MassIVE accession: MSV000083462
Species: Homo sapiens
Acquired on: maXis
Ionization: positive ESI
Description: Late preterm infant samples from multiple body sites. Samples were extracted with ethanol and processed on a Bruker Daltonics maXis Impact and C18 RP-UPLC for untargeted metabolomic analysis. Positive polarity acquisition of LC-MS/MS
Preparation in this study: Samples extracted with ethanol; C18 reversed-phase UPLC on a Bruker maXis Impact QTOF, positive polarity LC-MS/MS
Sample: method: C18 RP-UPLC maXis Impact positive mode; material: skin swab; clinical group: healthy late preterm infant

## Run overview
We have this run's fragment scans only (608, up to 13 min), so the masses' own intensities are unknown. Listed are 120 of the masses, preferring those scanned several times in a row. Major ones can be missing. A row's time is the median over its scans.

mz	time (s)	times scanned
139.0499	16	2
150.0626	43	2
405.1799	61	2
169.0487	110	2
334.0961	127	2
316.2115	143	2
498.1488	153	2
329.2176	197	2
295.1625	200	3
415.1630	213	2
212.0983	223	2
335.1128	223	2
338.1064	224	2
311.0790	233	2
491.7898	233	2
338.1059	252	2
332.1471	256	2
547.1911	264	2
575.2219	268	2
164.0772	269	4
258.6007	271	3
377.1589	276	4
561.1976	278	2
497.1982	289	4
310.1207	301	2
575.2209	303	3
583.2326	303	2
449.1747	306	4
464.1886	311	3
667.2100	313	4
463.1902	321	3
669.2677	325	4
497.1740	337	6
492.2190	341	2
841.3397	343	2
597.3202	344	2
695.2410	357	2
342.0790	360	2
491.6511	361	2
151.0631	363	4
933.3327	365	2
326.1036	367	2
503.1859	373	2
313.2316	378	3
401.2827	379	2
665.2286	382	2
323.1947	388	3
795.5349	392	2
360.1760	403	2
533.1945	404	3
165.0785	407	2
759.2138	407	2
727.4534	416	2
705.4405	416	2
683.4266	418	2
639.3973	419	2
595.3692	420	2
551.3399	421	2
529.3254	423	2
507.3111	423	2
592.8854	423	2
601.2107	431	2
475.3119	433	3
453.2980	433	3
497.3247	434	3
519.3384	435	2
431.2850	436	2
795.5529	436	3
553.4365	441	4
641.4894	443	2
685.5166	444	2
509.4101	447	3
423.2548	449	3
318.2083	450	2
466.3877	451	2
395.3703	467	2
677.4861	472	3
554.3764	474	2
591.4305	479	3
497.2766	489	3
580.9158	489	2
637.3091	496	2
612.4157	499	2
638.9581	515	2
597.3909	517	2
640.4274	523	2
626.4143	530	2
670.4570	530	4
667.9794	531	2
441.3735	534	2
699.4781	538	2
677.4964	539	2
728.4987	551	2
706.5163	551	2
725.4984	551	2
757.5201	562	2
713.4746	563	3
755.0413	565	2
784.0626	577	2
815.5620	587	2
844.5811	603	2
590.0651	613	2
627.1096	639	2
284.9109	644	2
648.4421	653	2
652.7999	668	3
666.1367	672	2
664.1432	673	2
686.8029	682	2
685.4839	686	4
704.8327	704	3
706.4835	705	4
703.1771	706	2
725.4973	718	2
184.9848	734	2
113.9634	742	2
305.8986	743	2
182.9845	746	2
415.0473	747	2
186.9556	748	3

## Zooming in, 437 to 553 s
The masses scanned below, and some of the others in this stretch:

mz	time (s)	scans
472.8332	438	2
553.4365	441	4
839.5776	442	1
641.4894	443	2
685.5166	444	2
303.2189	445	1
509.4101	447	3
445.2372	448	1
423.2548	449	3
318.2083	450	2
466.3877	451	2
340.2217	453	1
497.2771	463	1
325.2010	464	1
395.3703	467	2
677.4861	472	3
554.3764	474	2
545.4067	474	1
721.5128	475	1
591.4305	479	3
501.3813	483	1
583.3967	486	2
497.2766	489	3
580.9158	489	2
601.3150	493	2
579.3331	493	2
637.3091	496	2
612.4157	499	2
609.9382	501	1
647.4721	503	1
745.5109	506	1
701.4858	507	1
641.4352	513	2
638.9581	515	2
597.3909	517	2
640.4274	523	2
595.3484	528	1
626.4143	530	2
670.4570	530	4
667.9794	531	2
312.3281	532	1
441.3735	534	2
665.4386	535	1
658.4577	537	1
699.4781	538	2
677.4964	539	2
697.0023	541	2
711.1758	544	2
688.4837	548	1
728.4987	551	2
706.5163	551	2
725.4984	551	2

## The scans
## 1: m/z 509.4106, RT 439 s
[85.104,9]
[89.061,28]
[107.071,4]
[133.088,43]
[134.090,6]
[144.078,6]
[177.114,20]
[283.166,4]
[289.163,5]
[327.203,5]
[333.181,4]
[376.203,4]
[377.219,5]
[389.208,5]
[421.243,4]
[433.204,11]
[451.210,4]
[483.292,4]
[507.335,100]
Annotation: Best ion formula, uncertain: C27H57O8+. This scan alone may not settle the call.

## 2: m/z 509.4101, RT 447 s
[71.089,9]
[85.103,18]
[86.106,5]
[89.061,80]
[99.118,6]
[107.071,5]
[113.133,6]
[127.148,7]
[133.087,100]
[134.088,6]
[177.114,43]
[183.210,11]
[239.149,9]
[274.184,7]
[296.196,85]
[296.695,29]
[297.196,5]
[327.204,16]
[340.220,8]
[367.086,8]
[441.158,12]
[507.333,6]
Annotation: C27H57O8+; most likely C27H56O8 as [M+H]+. No structure assigned. This scan alone may not settle the call.
Assigned peaks:
85.103: C6H13+
99.118: C7H15+
107.071: C4H11O3+
113.133: C8H17+
127.148: C9H19+
183.210: C13H27+
239.149: C10H23O6+
327.204: C14H31O8+
Structure candidates for C27H56O8 [M+H]+, most likely first:
CCCCCCCCCCCCCOCCOCCOCCOCCOCCOCCOCCO (0.09)
CC(C)CCCCCCCCCCOCCOCCOCCOCCOCCOCCOCCO (0.07)
not listed (0.84)

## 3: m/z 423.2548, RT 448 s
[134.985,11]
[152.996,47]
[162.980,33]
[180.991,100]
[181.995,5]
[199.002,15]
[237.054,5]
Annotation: [M+H]+ of C20H39O7P; best candidate, uncertain: dibutyl 2-dibutoxyphosphorylbutanedioate, CCCCOC(=O)CC(C(=O)OCCCC)P(=O)(OCCCC)OCCCC. This scan alone may not settle the call.
Assigned peaks:
134.985: C3H4O4P+
152.996: C3H6O5P+
162.980: C4H4O5P+
180.991: C4H6O6P+
237.054: C8H14O6P+
Structure candidates for C20H39O7P [M+H]+, most likely first:
dibutyl 2-dibutoxyphosphorylbutanedioate, CCCCOC(=O)CC(C(=O)OCCCC)P(=O)(OCCCC)OCCCC (0.55)
not listed (0.45)

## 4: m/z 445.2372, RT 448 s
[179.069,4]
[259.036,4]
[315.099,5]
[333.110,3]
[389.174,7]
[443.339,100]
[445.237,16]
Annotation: Comes out with scan 3, and together they fit one molecule, C20H39O7P, as [M+H]+ there and [M+Na]+ here. That would make the ion C20H39NaO7P+.

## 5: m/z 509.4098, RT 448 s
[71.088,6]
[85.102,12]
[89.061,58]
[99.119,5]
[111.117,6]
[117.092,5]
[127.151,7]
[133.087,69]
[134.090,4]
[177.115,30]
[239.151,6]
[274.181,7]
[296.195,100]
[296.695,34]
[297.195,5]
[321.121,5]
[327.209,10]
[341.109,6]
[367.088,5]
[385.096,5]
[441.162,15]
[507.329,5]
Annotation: Best ion formula, uncertain: C27H57O8+. This scan alone may not settle the call. Some main peaks are unassigned, so the spectrum may be mixed.

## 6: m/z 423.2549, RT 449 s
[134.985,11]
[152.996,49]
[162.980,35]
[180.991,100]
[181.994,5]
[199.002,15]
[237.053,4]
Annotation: [M+H]+ of C20H39O7P; best candidate, uncertain: dibutyl 2-dibutoxyphosphorylbutanedioate, CCCCOC(=O)CC(C(=O)OCCCC)P(=O)(OCCCC)OCCCC. This scan alone may not settle the call.
Assigned peaks:
134.985: C3H4O4P+
152.996: C3H6O5P+
162.980: C4H4O5P+
180.991: C4H6O6P+
237.053: C8H14O6P+
Structure candidates for C20H39O7P [M+H]+, most likely first:
dibutyl 2-dibutoxyphosphorylbutanedioate, CCCCOC(=O)CC(C(=O)OCCCC)P(=O)(OCCCC)OCCCC (0.55)
not listed (0.45)

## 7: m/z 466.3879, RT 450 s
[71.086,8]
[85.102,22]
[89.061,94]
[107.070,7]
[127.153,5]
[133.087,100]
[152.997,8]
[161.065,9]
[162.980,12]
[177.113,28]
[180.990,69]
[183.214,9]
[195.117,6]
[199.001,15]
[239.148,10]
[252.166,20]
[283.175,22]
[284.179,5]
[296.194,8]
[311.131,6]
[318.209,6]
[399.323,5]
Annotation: By mass alone: 107.070 C4H11O3+, 89.061 C4H9O2+, 85.102 C6H13+, 71.086 C5H11+.

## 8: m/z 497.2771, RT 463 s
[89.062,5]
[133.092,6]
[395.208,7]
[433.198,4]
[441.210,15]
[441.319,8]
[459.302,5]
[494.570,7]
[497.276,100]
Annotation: Best ion formula, uncertain: C24H42NaO9+. This scan alone may not settle the call.

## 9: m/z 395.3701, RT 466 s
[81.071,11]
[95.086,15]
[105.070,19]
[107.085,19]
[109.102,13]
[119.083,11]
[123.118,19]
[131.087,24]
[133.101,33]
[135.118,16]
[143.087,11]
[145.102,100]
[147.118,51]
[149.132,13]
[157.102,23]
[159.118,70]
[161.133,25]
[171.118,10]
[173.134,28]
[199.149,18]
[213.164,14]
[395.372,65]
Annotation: C29H47+; most likely C29H50O2 as [M+H-2H2O]+. No structure assigned.
Assigned peaks:
81.071: C6H9+
95.086: C7H11+
105.070: C8H9+
107.085: C8H11+
109.102: C8H13+
123.118: C9H15+
131.087: C10H11+
133.101: C10H13+
135.118: C10H15+
143.087: C11H11+
145.102: C11H13+
147.118: C11H15+
149.132: C11H17+
157.102: C12H13+
159.118: C12H15+
161.133: C12H17+
171.118: C13H15+
173.134: C13H17+
199.149: C15H19+
213.164: C16H21+
395.372: precursor

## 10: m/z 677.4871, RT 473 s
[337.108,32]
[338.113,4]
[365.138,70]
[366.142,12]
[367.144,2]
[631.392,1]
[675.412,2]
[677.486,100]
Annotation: Best ion formula, uncertain: C34H70NaO11+. Another ion of the same compound would help confirm this.

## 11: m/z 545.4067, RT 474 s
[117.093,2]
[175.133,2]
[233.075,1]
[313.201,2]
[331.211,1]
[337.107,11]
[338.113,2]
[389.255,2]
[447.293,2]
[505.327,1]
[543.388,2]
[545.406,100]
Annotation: Best ion formula, uncertain: C28H58NaO8+. Another ion of the same compound would help confirm this.

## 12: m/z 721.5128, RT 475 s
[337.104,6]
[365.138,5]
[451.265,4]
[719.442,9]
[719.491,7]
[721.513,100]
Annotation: Best ion formula, uncertain: C36H74NaO12+. Another ion of the same compound would help confirm this.

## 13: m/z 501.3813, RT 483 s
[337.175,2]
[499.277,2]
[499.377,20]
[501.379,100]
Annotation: Best ion formula, uncertain: C26H54NaO7+. Another ion of the same compound would help confirm this.

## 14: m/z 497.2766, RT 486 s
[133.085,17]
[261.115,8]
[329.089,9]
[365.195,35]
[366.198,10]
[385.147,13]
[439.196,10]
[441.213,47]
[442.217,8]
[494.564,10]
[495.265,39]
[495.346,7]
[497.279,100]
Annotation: C24H41N4O5S+; most likely C24H40N4O5S as [M+H]+. No structure assigned. This scan alone may not settle the call.
Assigned peaks:
329.089: C12H17N4O5S+
441.213: C20H33N4O5S+ (C4H8 lost)
497.279: precursor
Structure candidates for C24H40N4O5S [M+H]+, most likely first:
Cc1c(C)c(S(=O)(=O)NC(N)=NCCCC(N)C(=O)OC(C)(C)C)c(C)c2c1OC(C)(C)CC2 (0.35)
Cc1c(C)c(S(=O)(=O)NC(N)=NCCCCNC(=O)OC(C)(C)C)c(C)c2c1OC(C)(C)CC2 (0.04)
not listed (0.61)

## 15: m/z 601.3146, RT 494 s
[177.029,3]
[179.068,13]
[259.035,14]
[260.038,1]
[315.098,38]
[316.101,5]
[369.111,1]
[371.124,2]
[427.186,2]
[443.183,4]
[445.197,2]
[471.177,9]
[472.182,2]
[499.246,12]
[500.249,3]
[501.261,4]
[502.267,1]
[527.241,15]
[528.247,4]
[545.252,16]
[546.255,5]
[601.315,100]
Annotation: C28H51NaO10P+; most likely C28H51O10P as [M+Na]+. No structure assigned. This scan alone may not settle the call.
Assigned peaks:
177.029: C4H11NaO4P+
179.068: C8H12NaO3+
371.124: C15H25NaO7P+
427.186: C19H33NaO7P+
443.183: C19H33NaO8P+
471.177: C20H33NaO9P+
527.241: C24H41NaO9P+ (C4H10O lost)
545.252: C24H43NaO10P+ (C4H8 lost)
601.315: precursor

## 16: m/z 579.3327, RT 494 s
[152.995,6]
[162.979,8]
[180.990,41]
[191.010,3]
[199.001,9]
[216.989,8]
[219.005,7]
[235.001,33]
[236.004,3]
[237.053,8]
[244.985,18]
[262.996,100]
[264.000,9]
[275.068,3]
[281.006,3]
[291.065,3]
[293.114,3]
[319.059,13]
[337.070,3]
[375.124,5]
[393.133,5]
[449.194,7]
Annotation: Appears at about the same time as scan 15, and the two masses fit one molecule, C28H51O10P, as [M+Na]+ there and [M+H]+ here. So this ion is probably C28H52O10P+.
Assigned peaks:
152.995: C3H6O5P+
162.979: C4H4O5P+
180.990: C4H6O6P+
216.989: C7H6O6P+
219.005: C7H8O6P+
244.985: C8H6O7P+
393.133: C16H26O9P+
449.194: C20H34O9P+
Structure candidates for C28H51O10P [M+H]+, most likely first:
CCCCOC(=O)CC(C(=O)OCCCC)P(=O)(OCCCC)C(CC(=O)OCCCC)C(=O)OCCCC (in silico) (0.13)
not listed (0.87)

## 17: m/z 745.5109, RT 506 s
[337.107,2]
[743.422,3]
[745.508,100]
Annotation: Composition C38H74NaO12+; not identified further. Another ion of the same compound would help confirm this.

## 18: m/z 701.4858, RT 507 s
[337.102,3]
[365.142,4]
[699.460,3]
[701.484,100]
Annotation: Best ion formula, uncertain: C36H70NaO11+. This scan alone may not settle the call.

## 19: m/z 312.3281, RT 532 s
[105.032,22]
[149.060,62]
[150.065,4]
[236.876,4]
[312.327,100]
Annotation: Best ion formula, uncertain: C20H42NO+. This scan alone may not settle the call.

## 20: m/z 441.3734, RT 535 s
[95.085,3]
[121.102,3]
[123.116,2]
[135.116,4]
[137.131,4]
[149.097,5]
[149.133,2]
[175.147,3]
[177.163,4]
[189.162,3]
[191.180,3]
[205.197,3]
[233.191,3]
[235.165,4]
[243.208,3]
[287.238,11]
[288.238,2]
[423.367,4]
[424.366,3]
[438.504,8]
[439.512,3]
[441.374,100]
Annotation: Likely 11-oxo-alpha-amyrin, CC1CCC2(C)CCC3(C)C(=CC(=O)C4C5(C)CCC(O)C(C)(C)C5CCC43C)C2C1C or a close isomer (C30H48O2, [M+H]+).
Assigned peaks:
95.085: C7H11+
121.102: C9H13+
123.116: C9H15+
135.116: C10H15+
137.131: C10H17+
149.097: C10H13O+
149.133: C11H17+
175.147: C13H19+
177.163: C13H21+
189.162: C14H21+
191.180: C14H23+
205.197: C15H25+
233.191: C16H25O+
287.238: C20H31O+
423.367: C30H47O+ (H2O lost)
441.374: precursor
Structure candidates for C30H48O2 [M+H]+, most likely first:
11-oxo-alpha-amyrin, CC1CCC2(C)CCC3(C)C(=CC(=O)C4C5(C)CCC(O)C(C)(C)C5CCC43C)C2C1C (0.21)
11-oxo-beta-amyrin, CC1(C)CCC2(C)CCC3(C)C(=CC(=O)C4C5(C)CCC(O)C(C)(C)C5CCC43C)C2C1 (0.15)
not listed (0.64)

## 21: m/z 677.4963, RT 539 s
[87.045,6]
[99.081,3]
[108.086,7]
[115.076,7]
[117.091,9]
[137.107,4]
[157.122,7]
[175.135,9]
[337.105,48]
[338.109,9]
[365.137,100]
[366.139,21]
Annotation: Formula candidates: C38H70NaO8+ 0.12. By mass alone: 87.045 C4H7O2+.

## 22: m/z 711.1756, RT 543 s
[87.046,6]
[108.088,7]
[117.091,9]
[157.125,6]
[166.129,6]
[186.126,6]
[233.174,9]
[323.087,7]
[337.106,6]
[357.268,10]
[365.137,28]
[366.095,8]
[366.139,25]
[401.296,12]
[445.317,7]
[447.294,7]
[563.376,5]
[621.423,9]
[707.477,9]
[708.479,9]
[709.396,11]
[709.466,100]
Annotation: By mass alone: 87.046 C4H7O2+.

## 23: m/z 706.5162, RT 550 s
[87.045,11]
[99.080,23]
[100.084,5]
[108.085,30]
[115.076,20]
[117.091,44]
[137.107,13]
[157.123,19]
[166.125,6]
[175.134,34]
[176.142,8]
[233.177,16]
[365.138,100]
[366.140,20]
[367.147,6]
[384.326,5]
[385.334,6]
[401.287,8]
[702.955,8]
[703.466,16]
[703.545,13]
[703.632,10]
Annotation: Best ion formula, uncertain: C41H73NO6P+. Another ion of the same compound would help confirm this.

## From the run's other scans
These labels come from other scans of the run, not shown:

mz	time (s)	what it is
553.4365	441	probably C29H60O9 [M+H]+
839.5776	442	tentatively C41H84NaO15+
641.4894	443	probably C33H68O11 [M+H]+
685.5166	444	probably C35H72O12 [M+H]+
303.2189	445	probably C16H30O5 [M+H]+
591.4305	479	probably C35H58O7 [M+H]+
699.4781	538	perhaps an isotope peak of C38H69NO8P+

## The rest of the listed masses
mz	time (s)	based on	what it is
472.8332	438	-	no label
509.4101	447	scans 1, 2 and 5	probably C27H56O8 [M+H]+
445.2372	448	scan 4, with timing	probably [M+Na]+ of the molecule that gives 423.2548 (tentatively dibutyl 2-dibutoxyphosphorylbutanedioate), usually a lab contaminant
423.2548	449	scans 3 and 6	tentatively dibutyl 2-dibutoxyphosphorylbutanedioate, C20H39O7P [M+H]+, usually a lab contaminant
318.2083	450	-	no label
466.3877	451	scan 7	no label
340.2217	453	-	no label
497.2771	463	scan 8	tentatively C24H42NaO9+
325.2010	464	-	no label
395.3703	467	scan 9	probably C29H50O2 [M+H-2H2O]+
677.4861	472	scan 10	tentatively C34H70NaO11+
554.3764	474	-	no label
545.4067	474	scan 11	tentatively C28H58NaO8+
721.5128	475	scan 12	tentatively C36H74NaO12+
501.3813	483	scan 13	tentatively C26H54NaO7+
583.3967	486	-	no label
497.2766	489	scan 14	probably C24H40N4O5S [M+H]+
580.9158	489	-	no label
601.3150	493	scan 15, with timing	probably [M+Na]+ of the molecule that gives 579.3331 (C28H51O10P)
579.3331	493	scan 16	probably C28H51O10P [M+H]+
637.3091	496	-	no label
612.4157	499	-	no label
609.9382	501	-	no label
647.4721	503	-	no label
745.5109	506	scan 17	probably C38H74NaO12+
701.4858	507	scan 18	tentatively C36H70NaO11+
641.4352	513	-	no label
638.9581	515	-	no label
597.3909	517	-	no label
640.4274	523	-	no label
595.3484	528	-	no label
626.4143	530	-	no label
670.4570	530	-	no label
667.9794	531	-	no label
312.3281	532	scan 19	tentatively C20H42NO+
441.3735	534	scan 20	likely 11-oxo-alpha-amyrin or an isomer, C30H48O2 [M+H]+
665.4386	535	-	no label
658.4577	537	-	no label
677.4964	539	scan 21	no label
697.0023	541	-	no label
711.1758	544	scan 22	no label
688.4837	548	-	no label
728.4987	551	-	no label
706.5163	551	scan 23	tentatively C41H73NO6P+
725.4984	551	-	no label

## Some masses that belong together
- At 449 s, 2 masses probably come from one molecule, tentatively dibutyl 2-dibutoxyphosphorylbutanedioate (C20H39O7P), usually a lab contaminant: 423.2548 [M+H]+ and 445.2372 [M+Na]+.
- At 493 s, 2 masses probably come from one molecule, C28H51O10P: 579.3331 [M+H]+ and 601.3150 [M+Na]+.